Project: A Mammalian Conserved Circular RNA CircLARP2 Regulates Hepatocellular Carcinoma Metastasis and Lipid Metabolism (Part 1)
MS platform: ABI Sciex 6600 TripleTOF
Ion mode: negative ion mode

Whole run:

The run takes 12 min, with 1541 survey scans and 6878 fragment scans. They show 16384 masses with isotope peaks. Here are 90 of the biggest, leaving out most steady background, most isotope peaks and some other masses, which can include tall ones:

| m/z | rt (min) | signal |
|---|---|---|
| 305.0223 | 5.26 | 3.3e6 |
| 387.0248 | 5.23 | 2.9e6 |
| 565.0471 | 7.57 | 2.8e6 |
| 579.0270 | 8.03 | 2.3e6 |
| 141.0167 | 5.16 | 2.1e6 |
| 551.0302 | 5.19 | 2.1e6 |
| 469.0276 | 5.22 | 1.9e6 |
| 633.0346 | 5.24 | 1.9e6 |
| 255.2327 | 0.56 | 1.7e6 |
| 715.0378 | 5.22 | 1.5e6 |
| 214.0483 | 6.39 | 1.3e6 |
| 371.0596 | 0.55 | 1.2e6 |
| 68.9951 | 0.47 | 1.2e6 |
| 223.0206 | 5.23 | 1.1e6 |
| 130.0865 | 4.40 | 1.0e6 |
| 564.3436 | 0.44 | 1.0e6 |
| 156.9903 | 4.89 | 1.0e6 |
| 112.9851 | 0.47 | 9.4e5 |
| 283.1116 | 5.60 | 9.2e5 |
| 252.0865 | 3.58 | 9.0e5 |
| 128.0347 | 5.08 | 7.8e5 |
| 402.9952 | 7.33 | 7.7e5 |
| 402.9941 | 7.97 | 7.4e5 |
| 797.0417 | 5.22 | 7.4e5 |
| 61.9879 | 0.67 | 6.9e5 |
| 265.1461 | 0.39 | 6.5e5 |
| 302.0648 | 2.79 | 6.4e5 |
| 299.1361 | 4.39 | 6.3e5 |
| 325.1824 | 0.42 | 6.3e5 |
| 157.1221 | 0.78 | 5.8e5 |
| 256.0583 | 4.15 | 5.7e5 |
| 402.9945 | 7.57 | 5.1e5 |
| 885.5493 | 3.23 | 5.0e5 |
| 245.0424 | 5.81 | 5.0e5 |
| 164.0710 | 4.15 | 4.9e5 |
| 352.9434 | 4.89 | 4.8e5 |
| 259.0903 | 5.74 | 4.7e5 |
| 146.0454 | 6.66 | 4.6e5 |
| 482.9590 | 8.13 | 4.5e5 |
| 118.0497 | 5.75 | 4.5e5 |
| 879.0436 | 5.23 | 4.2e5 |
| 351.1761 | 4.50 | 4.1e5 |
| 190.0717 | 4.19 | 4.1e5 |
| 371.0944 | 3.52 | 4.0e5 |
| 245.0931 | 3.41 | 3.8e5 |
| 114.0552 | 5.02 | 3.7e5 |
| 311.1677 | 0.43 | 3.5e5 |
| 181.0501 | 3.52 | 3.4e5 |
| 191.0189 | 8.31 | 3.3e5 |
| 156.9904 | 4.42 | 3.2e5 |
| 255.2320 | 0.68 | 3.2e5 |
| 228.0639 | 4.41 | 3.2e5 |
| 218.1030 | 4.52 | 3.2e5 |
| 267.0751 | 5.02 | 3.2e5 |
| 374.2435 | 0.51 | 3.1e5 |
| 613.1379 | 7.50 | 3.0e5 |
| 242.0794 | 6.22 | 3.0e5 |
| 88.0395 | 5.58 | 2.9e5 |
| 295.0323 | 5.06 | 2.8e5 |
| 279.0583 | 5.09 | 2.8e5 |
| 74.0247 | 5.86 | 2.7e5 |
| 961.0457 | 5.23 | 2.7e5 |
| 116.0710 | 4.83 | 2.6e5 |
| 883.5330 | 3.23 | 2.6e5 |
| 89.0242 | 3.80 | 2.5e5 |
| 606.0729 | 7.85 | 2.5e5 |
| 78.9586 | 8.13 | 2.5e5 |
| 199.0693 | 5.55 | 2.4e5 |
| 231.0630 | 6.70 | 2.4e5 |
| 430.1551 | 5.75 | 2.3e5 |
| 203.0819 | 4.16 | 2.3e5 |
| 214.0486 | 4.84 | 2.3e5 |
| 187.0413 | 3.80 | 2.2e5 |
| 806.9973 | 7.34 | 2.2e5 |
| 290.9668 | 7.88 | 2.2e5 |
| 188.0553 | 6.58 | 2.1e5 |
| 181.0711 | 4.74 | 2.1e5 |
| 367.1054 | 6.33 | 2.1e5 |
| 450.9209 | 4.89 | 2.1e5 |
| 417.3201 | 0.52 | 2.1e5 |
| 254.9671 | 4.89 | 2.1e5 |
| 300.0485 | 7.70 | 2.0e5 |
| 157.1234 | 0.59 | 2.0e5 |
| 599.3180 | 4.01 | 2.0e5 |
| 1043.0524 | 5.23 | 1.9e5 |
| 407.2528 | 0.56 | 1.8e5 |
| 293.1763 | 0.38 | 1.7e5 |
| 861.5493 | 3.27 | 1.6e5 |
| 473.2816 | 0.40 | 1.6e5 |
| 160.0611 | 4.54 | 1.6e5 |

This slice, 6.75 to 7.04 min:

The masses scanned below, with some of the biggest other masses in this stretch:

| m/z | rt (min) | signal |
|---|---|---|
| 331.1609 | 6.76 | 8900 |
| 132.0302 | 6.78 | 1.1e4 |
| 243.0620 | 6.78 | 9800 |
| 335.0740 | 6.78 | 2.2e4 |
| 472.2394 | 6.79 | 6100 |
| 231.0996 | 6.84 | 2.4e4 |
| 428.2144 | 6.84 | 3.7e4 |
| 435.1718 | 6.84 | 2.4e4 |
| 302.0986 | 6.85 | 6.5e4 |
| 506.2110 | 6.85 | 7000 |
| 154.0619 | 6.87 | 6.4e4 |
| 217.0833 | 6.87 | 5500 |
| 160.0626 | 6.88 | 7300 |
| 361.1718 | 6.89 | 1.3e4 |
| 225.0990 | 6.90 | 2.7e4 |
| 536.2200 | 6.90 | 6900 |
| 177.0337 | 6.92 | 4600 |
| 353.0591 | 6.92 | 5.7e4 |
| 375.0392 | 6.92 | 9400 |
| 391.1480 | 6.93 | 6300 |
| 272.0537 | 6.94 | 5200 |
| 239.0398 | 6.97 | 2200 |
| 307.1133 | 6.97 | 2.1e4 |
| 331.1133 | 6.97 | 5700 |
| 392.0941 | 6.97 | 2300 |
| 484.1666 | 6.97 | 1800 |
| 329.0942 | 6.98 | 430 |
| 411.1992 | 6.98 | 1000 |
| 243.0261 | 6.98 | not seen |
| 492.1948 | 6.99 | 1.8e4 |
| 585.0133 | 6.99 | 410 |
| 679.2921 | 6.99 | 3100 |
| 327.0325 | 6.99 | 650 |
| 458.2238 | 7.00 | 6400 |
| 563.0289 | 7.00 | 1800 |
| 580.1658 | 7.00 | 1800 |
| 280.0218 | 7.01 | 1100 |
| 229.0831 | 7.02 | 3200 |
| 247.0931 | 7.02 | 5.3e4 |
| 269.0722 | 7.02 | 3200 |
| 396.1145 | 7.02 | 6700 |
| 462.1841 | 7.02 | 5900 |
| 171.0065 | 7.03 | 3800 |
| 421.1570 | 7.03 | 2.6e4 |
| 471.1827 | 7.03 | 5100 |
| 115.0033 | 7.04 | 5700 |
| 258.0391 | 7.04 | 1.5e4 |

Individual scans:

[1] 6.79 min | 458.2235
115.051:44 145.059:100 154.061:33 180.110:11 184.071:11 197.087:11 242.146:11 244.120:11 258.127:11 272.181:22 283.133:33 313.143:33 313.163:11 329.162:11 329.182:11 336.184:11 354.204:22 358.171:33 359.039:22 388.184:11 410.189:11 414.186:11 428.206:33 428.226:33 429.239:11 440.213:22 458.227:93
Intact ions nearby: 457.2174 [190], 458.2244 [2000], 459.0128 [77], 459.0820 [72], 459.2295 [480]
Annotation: Mass differences fit H2O to 440.213, C5H7NO3 to 329.182.

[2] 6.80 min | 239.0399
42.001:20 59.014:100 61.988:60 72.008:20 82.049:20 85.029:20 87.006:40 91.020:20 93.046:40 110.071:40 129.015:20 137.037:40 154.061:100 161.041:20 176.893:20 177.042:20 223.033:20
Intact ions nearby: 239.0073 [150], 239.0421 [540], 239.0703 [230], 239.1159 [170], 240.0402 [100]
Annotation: Small ions: 85.029 C4H5O2-, 72.008 C2H2NO2-, 59.014 C2H3O2-. The spectrum may be mixed.

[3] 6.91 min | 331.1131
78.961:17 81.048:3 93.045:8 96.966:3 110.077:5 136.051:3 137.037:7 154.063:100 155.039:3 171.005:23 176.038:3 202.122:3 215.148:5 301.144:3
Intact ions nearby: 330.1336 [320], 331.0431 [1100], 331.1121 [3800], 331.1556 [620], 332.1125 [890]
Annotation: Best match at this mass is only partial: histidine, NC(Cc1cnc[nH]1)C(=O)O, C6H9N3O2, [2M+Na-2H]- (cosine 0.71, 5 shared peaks).

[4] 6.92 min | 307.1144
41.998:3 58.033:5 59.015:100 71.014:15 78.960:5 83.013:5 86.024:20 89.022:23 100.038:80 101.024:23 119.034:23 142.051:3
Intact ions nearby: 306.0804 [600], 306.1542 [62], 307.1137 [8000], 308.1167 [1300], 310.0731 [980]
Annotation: Ion C11H19N2O8-, likely [M-H]- of C11H20N2O8; structure open. Class: Organooxygen compounds.
Peak assignments: 119.034 C4H7O4- | 101.024 C4H5O3- | 86.024 C3H4NO2- | 83.013 C4H3O2- | 71.014 C3H3O2- | 59.015 C2H3O2-
Structure candidates for C11H20N2O8 [M-H]-, most likely first: 0.25 Tn Antigen, CC(=O)NC1C(OCC(N)C(=O)O)OC(CO)C(O)C1O | 0.75 something else

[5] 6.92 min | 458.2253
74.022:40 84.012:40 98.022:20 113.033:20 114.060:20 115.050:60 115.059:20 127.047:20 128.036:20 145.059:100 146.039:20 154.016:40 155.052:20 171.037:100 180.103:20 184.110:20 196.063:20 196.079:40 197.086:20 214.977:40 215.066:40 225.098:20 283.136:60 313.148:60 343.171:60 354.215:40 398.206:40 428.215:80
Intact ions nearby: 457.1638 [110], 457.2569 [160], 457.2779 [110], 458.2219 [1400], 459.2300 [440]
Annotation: Mass differences fit CH2O to 428.215, C2H4O2 to 398.206.

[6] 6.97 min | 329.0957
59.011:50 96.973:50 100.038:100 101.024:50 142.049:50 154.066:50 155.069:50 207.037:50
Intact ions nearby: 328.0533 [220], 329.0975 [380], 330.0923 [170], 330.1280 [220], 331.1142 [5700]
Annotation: Appears at about the same time as scan 4, and the two masses fit one molecule, C11H20N2O8, as [M-H]- there and [M+Na-2H]- here. That would make the ion C11H18N2NaO8-.
Peak assignments: 207.037 C7H8N2NaO4- | 154.066 C11H8N- | 142.049 C4H9NNaO3- | 101.024 C4H5O3- | 100.038 C2H7NNaO2-

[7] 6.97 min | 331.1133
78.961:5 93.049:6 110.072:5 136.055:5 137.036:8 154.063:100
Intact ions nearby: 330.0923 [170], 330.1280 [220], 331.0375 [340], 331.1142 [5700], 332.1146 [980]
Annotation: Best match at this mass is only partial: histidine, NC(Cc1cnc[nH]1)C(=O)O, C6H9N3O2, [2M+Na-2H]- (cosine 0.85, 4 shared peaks).

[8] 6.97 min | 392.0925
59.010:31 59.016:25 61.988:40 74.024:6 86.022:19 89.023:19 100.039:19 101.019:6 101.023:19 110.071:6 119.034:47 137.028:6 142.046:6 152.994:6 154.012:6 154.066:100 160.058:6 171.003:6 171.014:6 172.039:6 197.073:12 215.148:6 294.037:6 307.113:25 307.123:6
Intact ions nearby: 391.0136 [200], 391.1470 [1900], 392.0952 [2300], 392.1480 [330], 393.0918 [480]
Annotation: Small ions: 89.023 C3H5O3-, 74.024 C2H4NO2-.

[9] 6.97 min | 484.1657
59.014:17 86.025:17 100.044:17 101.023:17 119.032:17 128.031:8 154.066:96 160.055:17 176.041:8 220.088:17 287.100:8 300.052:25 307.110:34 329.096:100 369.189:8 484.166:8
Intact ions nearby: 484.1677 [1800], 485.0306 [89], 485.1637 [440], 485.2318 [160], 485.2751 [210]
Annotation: Small ions: 86.025 C3H4NO2-, 59.014 C2H3O2-.

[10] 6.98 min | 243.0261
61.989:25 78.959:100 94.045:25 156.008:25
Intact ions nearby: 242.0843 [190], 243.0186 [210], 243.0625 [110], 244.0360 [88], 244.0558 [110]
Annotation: Composition C6H12O8P-; not identified further. A better scan would help confirm this.
Peak assignments: 78.959 O3P-

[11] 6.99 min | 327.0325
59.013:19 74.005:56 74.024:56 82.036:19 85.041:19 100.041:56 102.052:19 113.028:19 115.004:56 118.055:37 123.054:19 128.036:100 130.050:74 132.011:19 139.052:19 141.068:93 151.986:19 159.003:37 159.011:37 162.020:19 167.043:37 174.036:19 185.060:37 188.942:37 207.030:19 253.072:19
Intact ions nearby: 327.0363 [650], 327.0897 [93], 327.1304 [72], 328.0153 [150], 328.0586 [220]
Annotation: Small ions: 115.004 C4H3O4-, 100.041 C4H6NO2-, 85.041 C3H5N2O-, 74.024 C2H4NO2-, 59.013 C2H3O2-. Candidate ion formulas, none certain: C12H12ClN4O3S- 0.10.

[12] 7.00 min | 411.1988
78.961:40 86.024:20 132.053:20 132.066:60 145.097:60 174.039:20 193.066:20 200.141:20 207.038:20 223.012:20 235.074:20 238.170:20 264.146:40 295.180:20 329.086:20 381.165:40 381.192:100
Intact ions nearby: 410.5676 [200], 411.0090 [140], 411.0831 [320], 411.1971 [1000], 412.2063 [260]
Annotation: Small ions: 132.066 C5H10NO3-, 86.024 C3H4NO2-.

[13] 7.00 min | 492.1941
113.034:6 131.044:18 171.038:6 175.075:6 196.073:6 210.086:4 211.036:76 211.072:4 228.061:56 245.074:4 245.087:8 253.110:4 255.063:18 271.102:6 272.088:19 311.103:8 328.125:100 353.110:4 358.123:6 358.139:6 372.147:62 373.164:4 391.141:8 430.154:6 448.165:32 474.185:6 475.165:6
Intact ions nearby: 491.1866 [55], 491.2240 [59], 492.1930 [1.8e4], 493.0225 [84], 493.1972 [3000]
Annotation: Candidate ion formulas, none certain: C18H30N5O11- 0.52; C22H30N5O6S- 0.12. Top candidate: [M-H]- of C18H31N5O11. Assuming C18H30N5O11-: fragments: 475.165 C18H27N4O11-, 474.185 C18H28N5O10-, 448.165 C16H26N5O10-, 430.154 C16H24N5O9-, 373.164 C16H25N2O8-, 358.139 C13H20N5O7-, 353.110 C13H21O11-, 272.088 C10H14N3O6-, 271.102 C9H19O9-, 255.063 C10H11N2O6-, 228.061 C8H10N3O5-, 211.072 C9H11N2O4-, 211.036 C8H7N2O5-, 196.073 C8H10N3O3-, 175.075 C11H11O2-.

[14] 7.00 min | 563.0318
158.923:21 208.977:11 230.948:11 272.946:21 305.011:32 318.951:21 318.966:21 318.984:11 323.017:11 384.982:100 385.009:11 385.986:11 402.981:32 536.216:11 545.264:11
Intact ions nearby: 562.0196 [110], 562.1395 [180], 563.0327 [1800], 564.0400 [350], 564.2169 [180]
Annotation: Ion C15H21N2O17P2-, likely [M-H]- of C15H22N2O17P2; structure open. A better scan would help confirm this.
Peak assignments: 230.948 C3H5O8P2-
Structure candidates for C15H22N2O17P2 [M-H]-, most likely first: 0.28 O=C1C(O)C(CO)OC(OP(=O)(O)OP(=O)(O)OCC2OC(n3ccc(=O)[nH]c3=O)C(O)C2O)C1O | 0.22 O=CC1OC(OP(=O)(O)OP(=O)(O)OCC2OC(n3ccc(=O)[nH]c3=O)C(O)C2O)C(O)C(O)C1O | 0.50 something else

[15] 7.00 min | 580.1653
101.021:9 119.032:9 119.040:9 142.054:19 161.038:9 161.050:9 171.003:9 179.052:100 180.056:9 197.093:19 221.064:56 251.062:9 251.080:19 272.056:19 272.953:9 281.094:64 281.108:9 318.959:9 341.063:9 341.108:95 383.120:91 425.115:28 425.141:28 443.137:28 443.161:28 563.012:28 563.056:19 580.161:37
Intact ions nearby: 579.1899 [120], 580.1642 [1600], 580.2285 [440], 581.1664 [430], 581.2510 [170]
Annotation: Candidate ion formulas, none certain: C19H35NO17P- 0.34; C20H35ClNO16- 0.11.

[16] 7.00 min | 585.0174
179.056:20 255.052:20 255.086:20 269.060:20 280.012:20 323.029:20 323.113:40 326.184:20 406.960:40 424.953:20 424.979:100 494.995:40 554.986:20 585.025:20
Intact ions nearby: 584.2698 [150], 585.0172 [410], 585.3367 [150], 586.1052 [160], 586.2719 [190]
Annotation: Ion C15H20N2NaO17P2-, likely [M+Na-2H]- of C15H22N2O17P2; structure open. This ion alone may not settle the call. The spectrum may be mixed.

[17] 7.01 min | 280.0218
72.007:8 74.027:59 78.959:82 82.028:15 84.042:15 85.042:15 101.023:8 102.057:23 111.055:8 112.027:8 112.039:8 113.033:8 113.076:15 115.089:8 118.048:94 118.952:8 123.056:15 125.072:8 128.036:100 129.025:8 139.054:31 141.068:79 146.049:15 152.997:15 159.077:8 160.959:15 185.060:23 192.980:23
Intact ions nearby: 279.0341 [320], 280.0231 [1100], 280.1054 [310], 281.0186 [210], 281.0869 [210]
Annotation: Composition C6H12NNaO8P-; not identified further. This ion alone may not settle the call.

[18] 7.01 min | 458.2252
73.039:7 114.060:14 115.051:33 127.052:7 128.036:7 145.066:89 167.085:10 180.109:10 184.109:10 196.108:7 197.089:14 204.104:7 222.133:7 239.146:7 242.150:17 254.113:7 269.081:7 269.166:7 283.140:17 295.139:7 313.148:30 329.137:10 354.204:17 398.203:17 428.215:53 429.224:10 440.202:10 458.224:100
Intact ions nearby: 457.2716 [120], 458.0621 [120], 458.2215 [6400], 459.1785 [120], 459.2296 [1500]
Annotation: Mass differences fit CH2O to 428.215, C2H4O2 to 398.203.

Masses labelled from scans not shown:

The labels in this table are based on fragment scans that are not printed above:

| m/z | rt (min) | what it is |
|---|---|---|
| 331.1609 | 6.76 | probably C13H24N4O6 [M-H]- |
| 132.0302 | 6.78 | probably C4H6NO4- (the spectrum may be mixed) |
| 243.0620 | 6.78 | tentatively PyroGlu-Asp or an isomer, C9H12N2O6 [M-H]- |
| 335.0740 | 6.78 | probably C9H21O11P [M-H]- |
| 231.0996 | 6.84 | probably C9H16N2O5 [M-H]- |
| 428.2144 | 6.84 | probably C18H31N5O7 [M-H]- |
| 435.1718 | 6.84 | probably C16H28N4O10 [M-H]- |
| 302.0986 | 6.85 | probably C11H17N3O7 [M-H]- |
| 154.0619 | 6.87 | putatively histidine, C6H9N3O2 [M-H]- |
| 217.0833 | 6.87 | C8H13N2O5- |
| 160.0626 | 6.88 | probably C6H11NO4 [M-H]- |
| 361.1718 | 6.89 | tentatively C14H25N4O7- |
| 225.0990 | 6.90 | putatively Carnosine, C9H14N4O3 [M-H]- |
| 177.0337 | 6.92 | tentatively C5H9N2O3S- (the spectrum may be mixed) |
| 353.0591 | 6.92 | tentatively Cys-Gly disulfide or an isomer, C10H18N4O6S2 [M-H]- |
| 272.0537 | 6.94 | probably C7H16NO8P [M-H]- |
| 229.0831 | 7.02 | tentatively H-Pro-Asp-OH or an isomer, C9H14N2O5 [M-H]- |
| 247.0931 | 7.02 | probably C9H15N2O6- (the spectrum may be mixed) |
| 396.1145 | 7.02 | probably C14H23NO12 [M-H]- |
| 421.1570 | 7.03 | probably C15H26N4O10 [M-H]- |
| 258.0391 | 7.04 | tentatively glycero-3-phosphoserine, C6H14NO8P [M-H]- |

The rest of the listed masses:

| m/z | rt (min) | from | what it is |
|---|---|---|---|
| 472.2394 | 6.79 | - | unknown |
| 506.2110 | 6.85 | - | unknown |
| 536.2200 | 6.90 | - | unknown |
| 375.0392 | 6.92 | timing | probably [M+Na-2H]- of the molecule that gives 353.0591 (tentatively Cys-Gly disulfide or an isomer) |
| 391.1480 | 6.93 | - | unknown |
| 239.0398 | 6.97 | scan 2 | unknown |
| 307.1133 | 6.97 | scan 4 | probably C11H20N2O8 [M-H]- |
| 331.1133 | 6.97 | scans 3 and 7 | unknown |
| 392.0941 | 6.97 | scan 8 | unknown |
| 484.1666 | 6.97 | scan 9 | unknown |
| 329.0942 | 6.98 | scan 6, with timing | probably [M+Na-2H]- of the molecule that gives 307.1133 (C11H20N2O8) |
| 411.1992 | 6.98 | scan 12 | unknown |
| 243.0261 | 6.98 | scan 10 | probably C6H12O8P- (not in the survey scan, so doubtful) |
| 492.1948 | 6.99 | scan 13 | unknown |
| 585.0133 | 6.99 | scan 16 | probably C15H22N2O17P2 [M+Na-2H]- (the spectrum may be mixed) |
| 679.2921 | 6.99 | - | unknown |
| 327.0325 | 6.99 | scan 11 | unknown |
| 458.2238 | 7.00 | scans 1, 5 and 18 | unknown |
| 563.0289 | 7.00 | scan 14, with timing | probably [M-H]- of the molecule that gives 585.0133 (C15H22N2O17P2) |
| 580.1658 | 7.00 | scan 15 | unknown |
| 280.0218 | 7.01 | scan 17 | probably C6H12NNaO8P- |
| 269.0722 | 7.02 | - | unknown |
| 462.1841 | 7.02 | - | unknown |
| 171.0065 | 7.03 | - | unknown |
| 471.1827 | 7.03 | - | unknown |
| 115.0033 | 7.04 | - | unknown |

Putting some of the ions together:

- At 6.92 min, 2 masses probably come from one molecule, tentatively Cys-Gly disulfide or an isomer (C10H18N4O6S2): 353.0591 [M-H]- and 375.0392 [M+Na-2H]-.
- At 6.97 min, 2 masses probably come from one molecule, C11H20N2O8: 307.1133 [M-H]- and 329.0942 [M+Na-2H]-.
- At 6.99 min, 2 masses probably come from one molecule, C15H22N2O17P2: 585.0133 [M+Na-2H]- and 563.0289 [M-H]-.